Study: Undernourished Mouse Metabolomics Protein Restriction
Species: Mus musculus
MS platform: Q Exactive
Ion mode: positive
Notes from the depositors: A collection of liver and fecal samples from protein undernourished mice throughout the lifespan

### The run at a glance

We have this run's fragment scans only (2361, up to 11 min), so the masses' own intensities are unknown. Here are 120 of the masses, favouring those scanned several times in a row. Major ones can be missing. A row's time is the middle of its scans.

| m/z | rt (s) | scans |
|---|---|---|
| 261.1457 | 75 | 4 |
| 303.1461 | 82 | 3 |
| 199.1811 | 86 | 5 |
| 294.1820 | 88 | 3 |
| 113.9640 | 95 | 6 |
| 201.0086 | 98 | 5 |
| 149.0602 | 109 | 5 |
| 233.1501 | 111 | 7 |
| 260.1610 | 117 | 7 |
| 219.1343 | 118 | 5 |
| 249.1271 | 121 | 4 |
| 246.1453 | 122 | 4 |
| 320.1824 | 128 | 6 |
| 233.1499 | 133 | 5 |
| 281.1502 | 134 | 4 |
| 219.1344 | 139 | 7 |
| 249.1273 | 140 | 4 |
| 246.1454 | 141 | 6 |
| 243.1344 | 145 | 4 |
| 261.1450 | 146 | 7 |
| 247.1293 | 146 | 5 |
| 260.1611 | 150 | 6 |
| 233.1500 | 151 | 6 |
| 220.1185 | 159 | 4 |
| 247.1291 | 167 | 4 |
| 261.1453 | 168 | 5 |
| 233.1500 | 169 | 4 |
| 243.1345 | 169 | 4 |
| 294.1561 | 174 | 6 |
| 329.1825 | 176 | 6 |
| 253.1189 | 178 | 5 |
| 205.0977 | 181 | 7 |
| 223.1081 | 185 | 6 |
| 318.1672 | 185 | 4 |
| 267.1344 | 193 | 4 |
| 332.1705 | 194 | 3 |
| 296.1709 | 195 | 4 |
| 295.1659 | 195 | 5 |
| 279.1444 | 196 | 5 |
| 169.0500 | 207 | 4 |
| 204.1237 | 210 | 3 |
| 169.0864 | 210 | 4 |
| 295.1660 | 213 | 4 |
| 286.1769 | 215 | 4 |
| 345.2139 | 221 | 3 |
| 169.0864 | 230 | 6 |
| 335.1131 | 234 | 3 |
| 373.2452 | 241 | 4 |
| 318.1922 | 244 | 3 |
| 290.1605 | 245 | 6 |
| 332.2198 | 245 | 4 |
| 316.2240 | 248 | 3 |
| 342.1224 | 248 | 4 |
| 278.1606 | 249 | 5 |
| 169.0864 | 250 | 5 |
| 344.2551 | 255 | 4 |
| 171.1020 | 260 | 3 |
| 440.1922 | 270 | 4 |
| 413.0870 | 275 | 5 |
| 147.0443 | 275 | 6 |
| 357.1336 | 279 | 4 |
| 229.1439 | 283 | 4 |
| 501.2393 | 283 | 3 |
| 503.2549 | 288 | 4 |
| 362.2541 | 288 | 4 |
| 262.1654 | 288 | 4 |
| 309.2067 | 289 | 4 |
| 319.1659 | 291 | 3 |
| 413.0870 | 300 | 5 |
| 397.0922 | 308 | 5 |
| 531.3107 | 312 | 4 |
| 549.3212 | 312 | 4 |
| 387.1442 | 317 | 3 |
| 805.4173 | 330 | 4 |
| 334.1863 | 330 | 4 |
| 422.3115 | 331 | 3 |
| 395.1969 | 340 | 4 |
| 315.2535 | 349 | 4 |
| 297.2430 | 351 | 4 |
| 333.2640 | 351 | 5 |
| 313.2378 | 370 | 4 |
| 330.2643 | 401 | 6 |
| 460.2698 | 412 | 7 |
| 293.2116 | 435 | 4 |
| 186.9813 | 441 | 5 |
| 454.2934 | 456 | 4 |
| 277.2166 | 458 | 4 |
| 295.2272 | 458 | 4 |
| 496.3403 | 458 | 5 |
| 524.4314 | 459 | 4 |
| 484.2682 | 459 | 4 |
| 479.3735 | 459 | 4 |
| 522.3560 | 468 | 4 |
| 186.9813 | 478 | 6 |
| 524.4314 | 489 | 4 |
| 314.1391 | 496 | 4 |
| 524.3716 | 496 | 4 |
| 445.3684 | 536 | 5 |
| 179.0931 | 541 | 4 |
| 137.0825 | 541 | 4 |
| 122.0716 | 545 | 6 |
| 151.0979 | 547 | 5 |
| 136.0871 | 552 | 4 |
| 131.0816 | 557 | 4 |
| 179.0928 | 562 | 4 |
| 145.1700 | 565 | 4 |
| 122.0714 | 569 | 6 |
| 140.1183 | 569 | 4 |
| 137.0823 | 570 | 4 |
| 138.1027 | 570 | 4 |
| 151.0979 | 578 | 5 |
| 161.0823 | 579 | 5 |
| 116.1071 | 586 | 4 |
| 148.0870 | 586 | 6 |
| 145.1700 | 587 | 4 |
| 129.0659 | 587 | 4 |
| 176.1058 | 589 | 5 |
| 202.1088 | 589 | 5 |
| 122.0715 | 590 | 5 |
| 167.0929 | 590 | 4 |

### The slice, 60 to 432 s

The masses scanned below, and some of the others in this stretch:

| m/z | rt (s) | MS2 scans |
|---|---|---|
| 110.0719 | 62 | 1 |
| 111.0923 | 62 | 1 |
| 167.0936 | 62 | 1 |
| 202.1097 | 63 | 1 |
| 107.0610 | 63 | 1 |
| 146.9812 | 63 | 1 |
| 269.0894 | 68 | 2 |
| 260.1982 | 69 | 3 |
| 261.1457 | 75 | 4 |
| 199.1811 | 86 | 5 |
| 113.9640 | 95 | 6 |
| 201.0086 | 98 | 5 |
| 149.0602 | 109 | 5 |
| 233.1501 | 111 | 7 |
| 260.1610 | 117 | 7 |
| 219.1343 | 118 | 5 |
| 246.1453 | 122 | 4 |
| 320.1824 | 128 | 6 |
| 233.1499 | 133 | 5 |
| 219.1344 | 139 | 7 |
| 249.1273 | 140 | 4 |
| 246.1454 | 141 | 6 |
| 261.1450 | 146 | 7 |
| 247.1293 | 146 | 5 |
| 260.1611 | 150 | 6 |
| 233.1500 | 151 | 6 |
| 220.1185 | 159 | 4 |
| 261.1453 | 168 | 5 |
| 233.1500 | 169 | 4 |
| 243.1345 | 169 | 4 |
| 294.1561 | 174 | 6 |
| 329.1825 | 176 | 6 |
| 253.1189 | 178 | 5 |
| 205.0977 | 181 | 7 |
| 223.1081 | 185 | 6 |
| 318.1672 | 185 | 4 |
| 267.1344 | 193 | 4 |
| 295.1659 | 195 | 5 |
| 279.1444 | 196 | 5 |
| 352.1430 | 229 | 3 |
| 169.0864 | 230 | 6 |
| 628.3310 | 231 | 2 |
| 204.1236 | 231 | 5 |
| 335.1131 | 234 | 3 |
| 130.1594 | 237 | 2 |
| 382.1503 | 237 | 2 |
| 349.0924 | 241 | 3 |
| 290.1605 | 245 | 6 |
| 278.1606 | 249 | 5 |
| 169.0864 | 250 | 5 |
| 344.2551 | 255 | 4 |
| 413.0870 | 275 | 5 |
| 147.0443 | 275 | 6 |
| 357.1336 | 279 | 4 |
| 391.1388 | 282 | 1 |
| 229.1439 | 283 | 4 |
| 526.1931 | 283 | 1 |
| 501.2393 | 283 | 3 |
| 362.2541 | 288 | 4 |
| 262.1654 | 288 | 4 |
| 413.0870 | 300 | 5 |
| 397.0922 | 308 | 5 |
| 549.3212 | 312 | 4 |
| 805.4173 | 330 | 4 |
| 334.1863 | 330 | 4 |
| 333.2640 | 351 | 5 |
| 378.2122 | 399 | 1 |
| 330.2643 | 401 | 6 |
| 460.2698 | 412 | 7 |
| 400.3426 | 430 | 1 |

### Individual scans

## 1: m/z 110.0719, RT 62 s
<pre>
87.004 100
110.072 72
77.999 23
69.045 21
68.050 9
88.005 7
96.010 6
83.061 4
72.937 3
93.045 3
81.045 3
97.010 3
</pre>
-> Ion C5H8N3+, likely [M+H]+ of C5H7N3; structure open. Some main peaks are unassigned, so the spectrum may be mixed.

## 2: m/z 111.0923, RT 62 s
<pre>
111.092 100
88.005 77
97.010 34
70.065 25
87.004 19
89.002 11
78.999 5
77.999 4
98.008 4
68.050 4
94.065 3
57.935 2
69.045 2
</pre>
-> The ion is C6H11N2+. A better scan would help confirm this. Some main peaks are unassigned, so the spectrum may be mixed.

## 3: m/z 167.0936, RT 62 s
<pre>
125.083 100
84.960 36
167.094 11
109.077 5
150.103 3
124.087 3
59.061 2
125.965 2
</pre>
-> Ion C7H11N4O+, likely [M+H]+ of C7H10N4O; structure open. (p = 0.83). Likely class: Organonitrogen compounds.
Candidates for C7H10N4O [M+H]+, with the chance of each:
  CC(=O)Nc1nc(C)nc(C)n1 (in silico) (0.09)
  CC(=O)Nc1nnc(C)c(C)n1 (in silico) (0.08)
  not listed (0.83)
Fragment ions:
  167.094 C7H11N4O+ (precursor)
  125.083 C5H9N4+ loss of C2H2O
  109.077 C6H9N2+ loss of CH2N2O

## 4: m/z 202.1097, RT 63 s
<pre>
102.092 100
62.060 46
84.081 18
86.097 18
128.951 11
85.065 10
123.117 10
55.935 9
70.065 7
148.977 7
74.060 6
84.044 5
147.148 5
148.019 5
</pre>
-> Low-mass fragments fit 123.117 C9H15+, 102.092 C5H12NO+, 86.097 C5H12N+, 85.065 C5H9O+, 84.081 C5H10N+, 70.065 C4H8N+, 62.060 C2H8NO+.

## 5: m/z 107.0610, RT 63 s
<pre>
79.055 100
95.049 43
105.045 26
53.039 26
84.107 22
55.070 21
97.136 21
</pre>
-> The ion is C6H7N2+. A better scan would help confirm this.

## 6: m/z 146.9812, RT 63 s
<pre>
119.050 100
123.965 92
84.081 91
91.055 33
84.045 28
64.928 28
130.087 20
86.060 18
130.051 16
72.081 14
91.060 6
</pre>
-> Unassigned.

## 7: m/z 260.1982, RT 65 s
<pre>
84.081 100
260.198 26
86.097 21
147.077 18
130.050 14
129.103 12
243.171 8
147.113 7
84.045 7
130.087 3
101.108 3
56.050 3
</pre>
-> Ion C12H26N3O3+, likely [M+H]+ of C12H25N3O3; structure open. (p = 1.00). Likely class: Carboxylic acids and derivatives.
Candidates for C12H25N3O3 [M+H]+, with the chance of each:
  Lysyl-Isoleucine, CCC(C)C(NC(=O)C(N)CCCCN)C(=O)O (0.09)
  isoleucyl-lysine, CCC(C)C(N)C(=O)NC(CCCCN)C(=O)O (0.05)
  H-Lys-Leu-OH, CC(C)CC(NC(=O)C(N)CCCCN)C(=O)O (0.05)
  6-amino-2-(2-aminohexanoylamino)hexanoic acid, CCCCC(N)C(=O)NC(CCCCN)C(=O)O (0.03)
  not listed (0.78)
Fragment ions:
  260.198 C12H26N3O3+ (precursor)
  243.171 C12H23N2O3+ loss of NH3
  147.113 C6H15N2O2+ loss of C6H11NO
  147.077 C5H11N2O3+ loss of C7H15N
  130.050 C5H8NO3+ loss of C7H18N2
  129.103 C6H13N2O+ loss of C6H13NO2
  86.097 C5H12N+ loss of C7H14N2O3
  84.081 C5H10N+ loss of C7H16N2O3
  84.045 C4H6NO+ loss of C8H20N2O2

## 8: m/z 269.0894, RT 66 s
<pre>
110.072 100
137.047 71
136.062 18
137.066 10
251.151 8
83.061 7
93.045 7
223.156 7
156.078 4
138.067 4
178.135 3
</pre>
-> Likely Inosine, O=c1nc[nH]c2c1ncn2C1OC(CO)C(O)C1O (C10H12N4O5, [M+H]+). (p = 0.85). Likely class: Purine nucleosides.
Candidates for C10H12N4O5 [M+H]+, with the chance of each:
  Inosine, O=c1nc[nH]c2c1ncn2C1OC(CO)C(O)C1O (0.85)
  Allopurinol riboside, OCC1OC(n2ncc3c(O)ncnc32)C(O)C1O (0.07)
  not listed (0.08)
Fragment ions:
  137.047 C5H5N4O+ from *n1cnc2c(=O)nc[nH]c21
  136.062 C7H8N2O+•
  110.072 C5H8N3+ loss of C5H5NO5
  93.045 C5H5N2+ loss of C5H8N2O5
  83.061 C4H7N2+ loss of C6H6N2O5

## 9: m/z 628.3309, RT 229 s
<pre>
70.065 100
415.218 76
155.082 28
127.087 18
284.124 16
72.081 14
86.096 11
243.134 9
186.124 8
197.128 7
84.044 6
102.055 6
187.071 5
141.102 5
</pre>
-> Ion C27H46N7O10+, likely [M+H]+ of C27H45N7O10; structure open. (p = 0.93). Likely class: Carboxylic acids and derivatives.
Fragment ions:
  415.218 C18H31N4O7+
  284.124 C12H18N3O5+
  243.134 C11H19N2O4+
  197.128 C10H17N2O2+
  187.071 C7H11N2O4+
  186.124 C8H16N3O2+
  155.082 C7H11N2O2+
  141.102 C7H13N2O+
  127.087 C6H11N2O+
  102.055 C4H8NO2+
  86.096 C5H12N+
  84.044 C4H6NO+
  72.081 C4H10N+
  70.065 C4H8N+

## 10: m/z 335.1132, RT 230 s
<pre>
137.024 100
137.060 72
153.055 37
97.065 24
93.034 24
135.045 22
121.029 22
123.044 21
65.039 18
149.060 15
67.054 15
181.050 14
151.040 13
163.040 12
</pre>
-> Ion C17H19O7+, likely [M+H]+ of C17H18O7; structure open. (p = 0.82).
Candidates for C17H18O7 [M+H]+, with the chance of each:
  COc1cc(CO)ccc1OC(CO)C(=O)c1ccc(O)c(O)c1 (in silico) (0.19)
  not listed (0.81)
Fragment ions:
  181.050 C9H9O4+ loss of C8H10O3
  163.040 C9H7O3+ loss of C8H12O4
  153.055 C8H9O3+ loss of C9H10O4
  151.040 C8H7O3+ loss of C9H12O4
  149.060 C9H9O2+ loss of C8H10O5
  137.060 C8H9O2+ loss of C9H10O5
  137.024 C7H5O3+ loss of C10H14O4
  135.045 C8H7O2+
  123.044 C7H7O2+
  121.029 C7H5O2+
  97.065 C6H9O+
  93.034 C6H5O+
  67.054 C5H7+
  65.039 C5H5+

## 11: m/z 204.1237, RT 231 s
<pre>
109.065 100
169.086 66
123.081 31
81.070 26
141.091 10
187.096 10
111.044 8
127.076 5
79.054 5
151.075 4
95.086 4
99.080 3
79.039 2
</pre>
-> The ion is C9H18NO4+. (p = 1.00). Likely class: Lactones.
Fragment ions:
  187.096 C9H15O4+ loss of NH3
  169.086 C9H13O3+ loss of H2O + NH3
  141.091 C8H13O2+ loss of CH5NO2
  127.076 C7H11O2+ loss of C2H7NO2
  123.081 C8H11O+
  111.044 C6H7O2+
  109.065 C7H9O+
  81.070 C6H9+ loss of C3H9NO4
  79.054 C6H7+

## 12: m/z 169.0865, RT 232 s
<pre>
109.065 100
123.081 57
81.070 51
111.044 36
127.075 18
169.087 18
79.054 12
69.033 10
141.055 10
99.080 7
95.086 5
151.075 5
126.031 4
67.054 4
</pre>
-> The ion is C9H13O3+. (p = 1.00).
Fragment ions:
  169.087 C9H13O3+ (precursor)
  151.075 C9H11O2+ loss of H2O
  141.055 C7H9O3+ loss of C2H4
  127.075 C7H11O2+ loss of C2H2O
  123.081 C8H11O+ loss of CH2O2
  111.044 C6H7O2+ loss of C3H6O
  109.065 C7H9O+ loss of C2H4O2
  99.080 C6H11O+ loss of C3H2O2
  95.086 C7H11+ loss of C2H2O3
  81.070 C6H9+ loss of C3H4O3
  79.054 C6H7+ loss of C3H6O3
  69.033 C4H5O+ loss of C5H8O2
  67.054 C5H7+ loss of C4H6O3

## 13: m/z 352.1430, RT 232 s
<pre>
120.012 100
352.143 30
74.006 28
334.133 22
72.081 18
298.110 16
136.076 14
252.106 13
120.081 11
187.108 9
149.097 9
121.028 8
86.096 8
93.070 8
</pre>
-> Tentative composition C14H26NO7S+. (p = 0.71).
Fragment ions:
  352.143 C14H26NO7S+ (precursor)
  334.133 C14H24NO6S+ loss of H2O
  298.110 C14H20NO4S+ loss of 3 H2O
  252.106 C13H18NO2S+
  149.097 C10H13O+
  136.076 C8H10NO+
  121.028 C7H5O2+
  120.081 C8H10N+
  120.012 C3H6NO2S+
  93.070 C7H9+
  86.096 C5H12N+
  74.006 C2H4NS+
  72.081 C4H10N+

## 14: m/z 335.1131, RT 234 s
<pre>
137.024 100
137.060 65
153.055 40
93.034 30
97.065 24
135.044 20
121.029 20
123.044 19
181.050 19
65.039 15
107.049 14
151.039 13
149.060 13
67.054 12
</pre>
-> Ion C17H19O7+, likely [M+H]+ of C17H18O7; structure open. (p = 0.82).
Candidates for C17H18O7 [M+H]+, with the chance of each:
  COc1cc(CO)ccc1OC(CO)C(=O)c1ccc(O)c(O)c1 (in silico) (0.19)
  not listed (0.81)
Fragment ions:
  181.050 C9H9O4+ loss of C8H10O3
  153.055 C8H9O3+ loss of C9H10O4
  151.039 C8H7O3+ loss of C9H12O4
  149.060 C9H9O2+ loss of C8H10O5
  137.060 C8H9O2+ loss of C9H10O5
  137.024 C7H5O3+ loss of C10H14O4
  135.044 C8H7O2+
  123.044 C7H7O2+
  121.029 C7H5O2+
  107.049 C7H7O+
  97.065 C6H9O+
  93.034 C6H5O+
  67.054 C5H7+
  65.039 C5H5+

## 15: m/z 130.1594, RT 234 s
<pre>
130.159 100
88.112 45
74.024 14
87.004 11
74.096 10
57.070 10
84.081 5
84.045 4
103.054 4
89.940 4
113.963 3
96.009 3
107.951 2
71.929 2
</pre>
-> The ion is C8H20N+. (p = 1.00). Likely class: Organonitrogen compounds.
Fragment ions:
  130.159 C8H20N+ (precursor)
  88.112 C5H14N+ loss of C3H6
  74.096 C4H12N+ loss of C4H8
  57.070 C4H9+ loss of C4H11N

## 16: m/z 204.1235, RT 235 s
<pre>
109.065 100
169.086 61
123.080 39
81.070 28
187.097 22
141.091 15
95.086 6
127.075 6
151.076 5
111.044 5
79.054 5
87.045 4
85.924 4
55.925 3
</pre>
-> The ion is C9H18NO4+. (p = 1.00). Likely class: Lactones.
Fragment ions:
  187.097 C9H15O4+ loss of NH3
  169.086 C9H13O3+ loss of H2O + NH3
  141.091 C8H13O2+ loss of CH5NO2
  127.075 C7H11O2+ loss of C2H7NO2
  123.080 C8H11O+
  111.044 C6H7O2+
  109.065 C7H9O+
  95.086 C7H11+ loss of C2H7NO4
  81.070 C6H9+ loss of C3H9NO4
  79.054 C6H7+

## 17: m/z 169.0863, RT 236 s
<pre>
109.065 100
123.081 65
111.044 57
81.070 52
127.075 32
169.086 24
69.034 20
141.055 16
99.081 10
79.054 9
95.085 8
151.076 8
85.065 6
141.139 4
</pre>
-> The ion is C9H13O3+. (p = 1.00).
Fragment ions:
  169.086 C9H13O3+ (precursor)
  151.076 C9H11O2+ loss of H2O
  141.055 C7H9O3+ loss of C2H4
  127.075 C7H11O2+ loss of C2H2O
  123.081 C8H11O+ loss of CH2O2
  111.044 C6H7O2+ loss of C3H6O
  109.065 C7H9O+ loss of C2H4O2
  99.081 C6H11O+ loss of C3H2O2
  95.085 C7H11+ loss of C2H2O3
  85.065 C5H9O+ loss of C4H4O2
  81.070 C6H9+ loss of C3H4O3
  79.054 C6H7+ loss of C3H6O3
  69.034 C4H5O+ loss of C5H8O2

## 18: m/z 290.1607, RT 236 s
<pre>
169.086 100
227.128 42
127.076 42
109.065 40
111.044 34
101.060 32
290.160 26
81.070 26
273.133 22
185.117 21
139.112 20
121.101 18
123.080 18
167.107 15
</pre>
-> The ion is C13H24NO6+. (p = 0.99).
Fragment ions:
  290.160 C13H24NO6+ (precursor)
  273.133 C13H21O6+ loss of NH3
  227.128 C12H19O4+ loss of CH5NO2
  185.117 C10H17O3+ loss of C3H7NO3
  169.086 C9H13O3+ loss of C4H11NO3
  167.107 C10H15O2+ loss of C3H9NO4
  139.112 C9H15O+ loss of C4H9NO5
  127.076 C7H11O2+ loss of C6H13NO4
  123.080 C8H11O+ loss of C5H13NO5
  121.101 C9H13+ loss of C4H11NO6
  111.044 C6H7O2+ loss of C7H17NO4
  109.065 C7H9O+ loss of C6H15NO5
  101.060 C5H9O2+ loss of C8H15NO4
  81.070 C6H9+

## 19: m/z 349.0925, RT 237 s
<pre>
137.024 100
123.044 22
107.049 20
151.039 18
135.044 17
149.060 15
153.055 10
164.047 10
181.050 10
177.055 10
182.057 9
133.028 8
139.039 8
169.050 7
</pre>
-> Ion C17H17O8+, likely [M+H]+ of C17H16O8; structure open. (p = 0.96).
Candidates for C17H16O8 [M+H]+, with the chance of each:
  COc1cc(C(=O)O)ccc1OC(CO)C(=O)c1ccc(O)c(O)c1 (in silico) (0.10)
  crassifogenin C, O=C(c1ccc(O)c(O)c1)C(O)CC1(c2ccc(O)c(O)c2)OC1O (0.05)
  not listed (0.85)
Fragment ions:
  181.050 C9H9O4+ loss of C8H8O4
  177.055 C10H9O3+ loss of C7H8O5
  169.050 C8H9O4+ loss of C9H8O4
  153.055 C8H9O3+ loss of C9H8O5
  151.039 C8H7O3+ loss of C9H10O5
  149.060 C9H9O2+
  139.039 C7H7O3+
  137.024 C7H5O3+
  135.044 C8H7O2+
  133.028 C8H5O2+
  123.044 C7H7O2+
  107.049 C7H7O+

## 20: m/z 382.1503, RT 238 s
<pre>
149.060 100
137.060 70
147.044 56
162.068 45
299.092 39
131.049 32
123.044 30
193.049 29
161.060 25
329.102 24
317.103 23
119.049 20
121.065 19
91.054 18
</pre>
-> Ion C18H24NO8+, likely [M+NH4]+ of C18H20O8; structure open. (p = 0.90).
Fragment ions:
  329.102 C18H17O6+ loss of 2 H2O + NH3
  317.103 C17H17O6+
  299.092 C17H15O5+
  193.049 C10H9O4+ loss of C8H15NO4
  162.068 C10H10O2+•
  161.060 C10H9O2+
  149.060 C9H9O2+
  147.044 C9H7O2+
  137.060 C8H9O2+
  131.049 C9H7O+
  123.044 C7H7O2+
  121.065 C8H9O+
  119.049 C8H7O+
  91.054 C7H7+

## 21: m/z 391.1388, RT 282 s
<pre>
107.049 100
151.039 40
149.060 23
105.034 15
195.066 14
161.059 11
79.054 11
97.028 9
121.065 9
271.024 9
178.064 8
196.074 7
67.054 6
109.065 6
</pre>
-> Likely populin, O=C(OCC1OC(Oc2ccccc2CO)C(O)C(O)C1O)c1ccccc1 or a close isomer (C20H22O8, [M+H]+). (p = 0.83).
Candidates for C20H22O8 [M+H]+, with the chance of each:
  populin, O=C(OCC1OC(Oc2ccccc2CO)C(O)C(O)C1O)c1ccccc1 (0.20)
  O=C(OCc1ccccc1OC1OC(CO)C(O)C(O)C1O)c1ccccc1 (0.10)
  3'-benzoylsalicin, O=C(OC1C(O)C(CO)OC(Oc2ccccc2CO)C1O)c1ccccc1 (0.08)
  Oc1ccc(C2OCC(O)C(O)C3OC(c4ccc(O)cc4)OCC3O2)cc1 (0.06)
  not listed (0.56)
Fragment ions:
  195.066 C10H11O4+ loss of C10H12O4
  161.059 C10H9O2+
  151.039 C8H7O3+
  149.060 C9H9O2+
  121.065 C8H9O+
  109.065 C7H9O+
  107.049 C7H7O+
  105.034 C7H5O+
  97.028 C5H5O2+
  79.054 C6H7+
  67.054 C5H7+

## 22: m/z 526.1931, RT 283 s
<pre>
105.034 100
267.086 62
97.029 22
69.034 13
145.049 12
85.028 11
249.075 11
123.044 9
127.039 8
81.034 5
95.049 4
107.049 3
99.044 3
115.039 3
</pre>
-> Tentatively O=C(OCC1OC(Oc2ccc(O)cc2)C(OC2OCC(O)(CO)C2O)C(O)C1O)c1ccccc1 or a related isomer (C24H28O12, [M+NH4]+). (p = 0.53).
Fragment ions:
  267.086 C13H15O6+
  249.075 C13H13O5+
  145.049 C6H9O4+
  127.039 C6H7O3+
  123.044 C7H7O2+
  105.034 C7H5O+
  97.029 C5H5O2+
  85.028 C4H5O2+
  81.034 C5H5O+
  69.034 C4H5O+

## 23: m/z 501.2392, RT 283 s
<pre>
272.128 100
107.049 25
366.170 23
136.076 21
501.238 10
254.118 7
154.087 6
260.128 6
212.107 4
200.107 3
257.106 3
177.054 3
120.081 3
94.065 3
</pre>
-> Tentative composition C30H33N2O5+. (p = 0.76).
Fragment ions:
  501.238 C30H33N2O5+ (precursor)
  366.170 C22H24NO4+ loss of C8H9NO
  272.128 C16H18NO3+
  260.128 C15H18NO3+
  254.118 C16H16NO2+
  212.107 C14H14NO+
  154.087 C8H12NO2+
  136.076 C8H10NO+
  107.049 C7H7O+

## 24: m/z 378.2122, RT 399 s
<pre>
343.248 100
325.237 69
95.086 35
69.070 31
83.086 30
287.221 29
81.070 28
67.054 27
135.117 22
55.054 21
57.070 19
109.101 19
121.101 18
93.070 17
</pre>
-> Tentative composition C17H32NO8+. The call may need more than this one scan. (p = 0.65).
Fragment ions:
  287.221 C16H31O4+ loss of CHNO4
  135.117 C10H15+
  121.101 C9H13+
  109.101 C8H13+
  95.086 C7H11+
  93.070 C7H9+
  83.086 C6H11+
  81.070 C6H9+
  69.070 C5H9+
  67.054 C5H7+
  57.070 C4H9+
  55.054 C4H7+

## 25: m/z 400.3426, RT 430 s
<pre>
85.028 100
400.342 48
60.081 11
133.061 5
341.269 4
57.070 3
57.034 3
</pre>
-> The ion is C23H46NO4+. (p = 1.00). Likely class: Fatty Acyls.
Fragment ions:
  400.342 C23H46NO4+ (precursor)
  85.028 C4H5O2+
  60.081 C3H10N+

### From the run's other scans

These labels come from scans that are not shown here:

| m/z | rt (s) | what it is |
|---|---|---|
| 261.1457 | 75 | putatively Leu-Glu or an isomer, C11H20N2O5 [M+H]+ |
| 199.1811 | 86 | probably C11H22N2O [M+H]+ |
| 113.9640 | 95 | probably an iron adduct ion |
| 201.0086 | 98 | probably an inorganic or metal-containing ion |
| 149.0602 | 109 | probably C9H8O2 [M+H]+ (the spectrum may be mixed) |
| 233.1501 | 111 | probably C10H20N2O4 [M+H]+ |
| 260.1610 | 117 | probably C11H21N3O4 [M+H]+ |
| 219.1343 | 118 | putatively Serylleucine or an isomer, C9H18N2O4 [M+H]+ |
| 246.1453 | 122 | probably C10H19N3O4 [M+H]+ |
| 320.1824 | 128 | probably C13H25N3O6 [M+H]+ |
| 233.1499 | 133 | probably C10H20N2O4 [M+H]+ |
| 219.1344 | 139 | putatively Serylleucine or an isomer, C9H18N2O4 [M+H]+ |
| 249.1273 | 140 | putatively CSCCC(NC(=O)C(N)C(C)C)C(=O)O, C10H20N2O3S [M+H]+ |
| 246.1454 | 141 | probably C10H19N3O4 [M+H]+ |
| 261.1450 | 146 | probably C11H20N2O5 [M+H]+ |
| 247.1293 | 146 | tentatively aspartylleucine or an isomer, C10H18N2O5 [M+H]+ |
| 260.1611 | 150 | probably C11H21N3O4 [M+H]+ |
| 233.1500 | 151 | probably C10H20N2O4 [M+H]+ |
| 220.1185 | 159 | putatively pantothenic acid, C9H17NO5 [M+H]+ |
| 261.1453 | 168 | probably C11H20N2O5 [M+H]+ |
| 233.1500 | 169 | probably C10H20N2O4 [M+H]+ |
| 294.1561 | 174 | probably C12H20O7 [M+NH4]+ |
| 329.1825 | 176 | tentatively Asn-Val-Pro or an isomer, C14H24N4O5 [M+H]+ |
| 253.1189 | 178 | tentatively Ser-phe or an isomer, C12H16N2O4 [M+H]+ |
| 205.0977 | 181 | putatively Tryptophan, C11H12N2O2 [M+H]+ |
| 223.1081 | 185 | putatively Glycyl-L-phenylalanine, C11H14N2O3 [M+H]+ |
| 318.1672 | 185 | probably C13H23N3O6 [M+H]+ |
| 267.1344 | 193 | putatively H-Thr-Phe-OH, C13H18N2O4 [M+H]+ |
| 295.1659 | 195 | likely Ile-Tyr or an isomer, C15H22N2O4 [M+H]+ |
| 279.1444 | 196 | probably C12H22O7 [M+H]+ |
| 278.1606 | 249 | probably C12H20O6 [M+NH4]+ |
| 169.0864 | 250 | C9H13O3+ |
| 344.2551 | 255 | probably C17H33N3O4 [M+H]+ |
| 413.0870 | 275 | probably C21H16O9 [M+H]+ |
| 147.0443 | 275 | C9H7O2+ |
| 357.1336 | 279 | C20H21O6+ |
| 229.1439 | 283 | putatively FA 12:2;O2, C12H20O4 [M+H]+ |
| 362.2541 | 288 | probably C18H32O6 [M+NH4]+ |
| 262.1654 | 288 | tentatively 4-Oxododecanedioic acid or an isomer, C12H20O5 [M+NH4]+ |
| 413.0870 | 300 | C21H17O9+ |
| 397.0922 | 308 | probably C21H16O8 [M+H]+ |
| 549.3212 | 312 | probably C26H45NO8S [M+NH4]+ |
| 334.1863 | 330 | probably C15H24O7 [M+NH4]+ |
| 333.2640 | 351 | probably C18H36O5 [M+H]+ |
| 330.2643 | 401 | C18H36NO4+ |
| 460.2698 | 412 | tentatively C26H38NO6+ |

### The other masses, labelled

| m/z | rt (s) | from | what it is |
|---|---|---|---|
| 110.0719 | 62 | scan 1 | probably C5H7N3 [M+H]+ (the spectrum may be mixed) |
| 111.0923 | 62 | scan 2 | probably C6H11N2+ (the spectrum may be mixed) |
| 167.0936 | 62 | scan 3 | probably C7H10N4O [M+H]+ |
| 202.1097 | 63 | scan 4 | unknown |
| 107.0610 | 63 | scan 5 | probably C6H7N2+ |
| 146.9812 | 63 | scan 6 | unknown |
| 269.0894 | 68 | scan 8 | likely Inosine, C10H12N4O5 [M+H]+ |
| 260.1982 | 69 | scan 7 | probably C12H25N3O3 [M+H]+ |
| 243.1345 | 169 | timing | probably [M+H-H2O]+ of the molecule that gives 261.1453 (C11H20N2O5) |
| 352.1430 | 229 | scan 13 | tentatively C14H26NO7S+ |
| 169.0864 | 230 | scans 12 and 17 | C9H13O3+ |
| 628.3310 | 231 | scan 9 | probably C27H45N7O10 [M+H]+ |
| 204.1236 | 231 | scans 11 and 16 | C9H18NO4+ |
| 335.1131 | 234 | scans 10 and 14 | probably C17H18O7 [M+H]+ |
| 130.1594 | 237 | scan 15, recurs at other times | C8H20N+ (perhaps background, or a peak's tail) |
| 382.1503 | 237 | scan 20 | probably C18H20O8 [M+NH4]+ |
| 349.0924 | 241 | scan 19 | probably C17H16O8 [M+H]+ |
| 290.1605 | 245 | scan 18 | C13H24NO6+ |
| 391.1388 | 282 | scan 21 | likely populin or an isomer, C20H22O8 [M+H]+ |
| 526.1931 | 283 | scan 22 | tentatively O=C(OCC1OC(Oc2ccc(O)cc2)C(OC2OCC(O)(CO)C2O)C(O)C1O)c1ccccc1 or an isomer, C24H28O12 [M+NH4]+ |
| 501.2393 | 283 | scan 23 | tentatively C30H33N2O5+ |
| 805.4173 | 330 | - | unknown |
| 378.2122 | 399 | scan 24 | tentatively C17H32NO8+ |
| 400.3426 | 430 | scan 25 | C23H46NO4+ |

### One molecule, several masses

- At 168 s, 2 masses probably come from one molecule, C11H20N2O5: 261.1453 [M+H]+ and 243.1345 [M+H-H2O]+.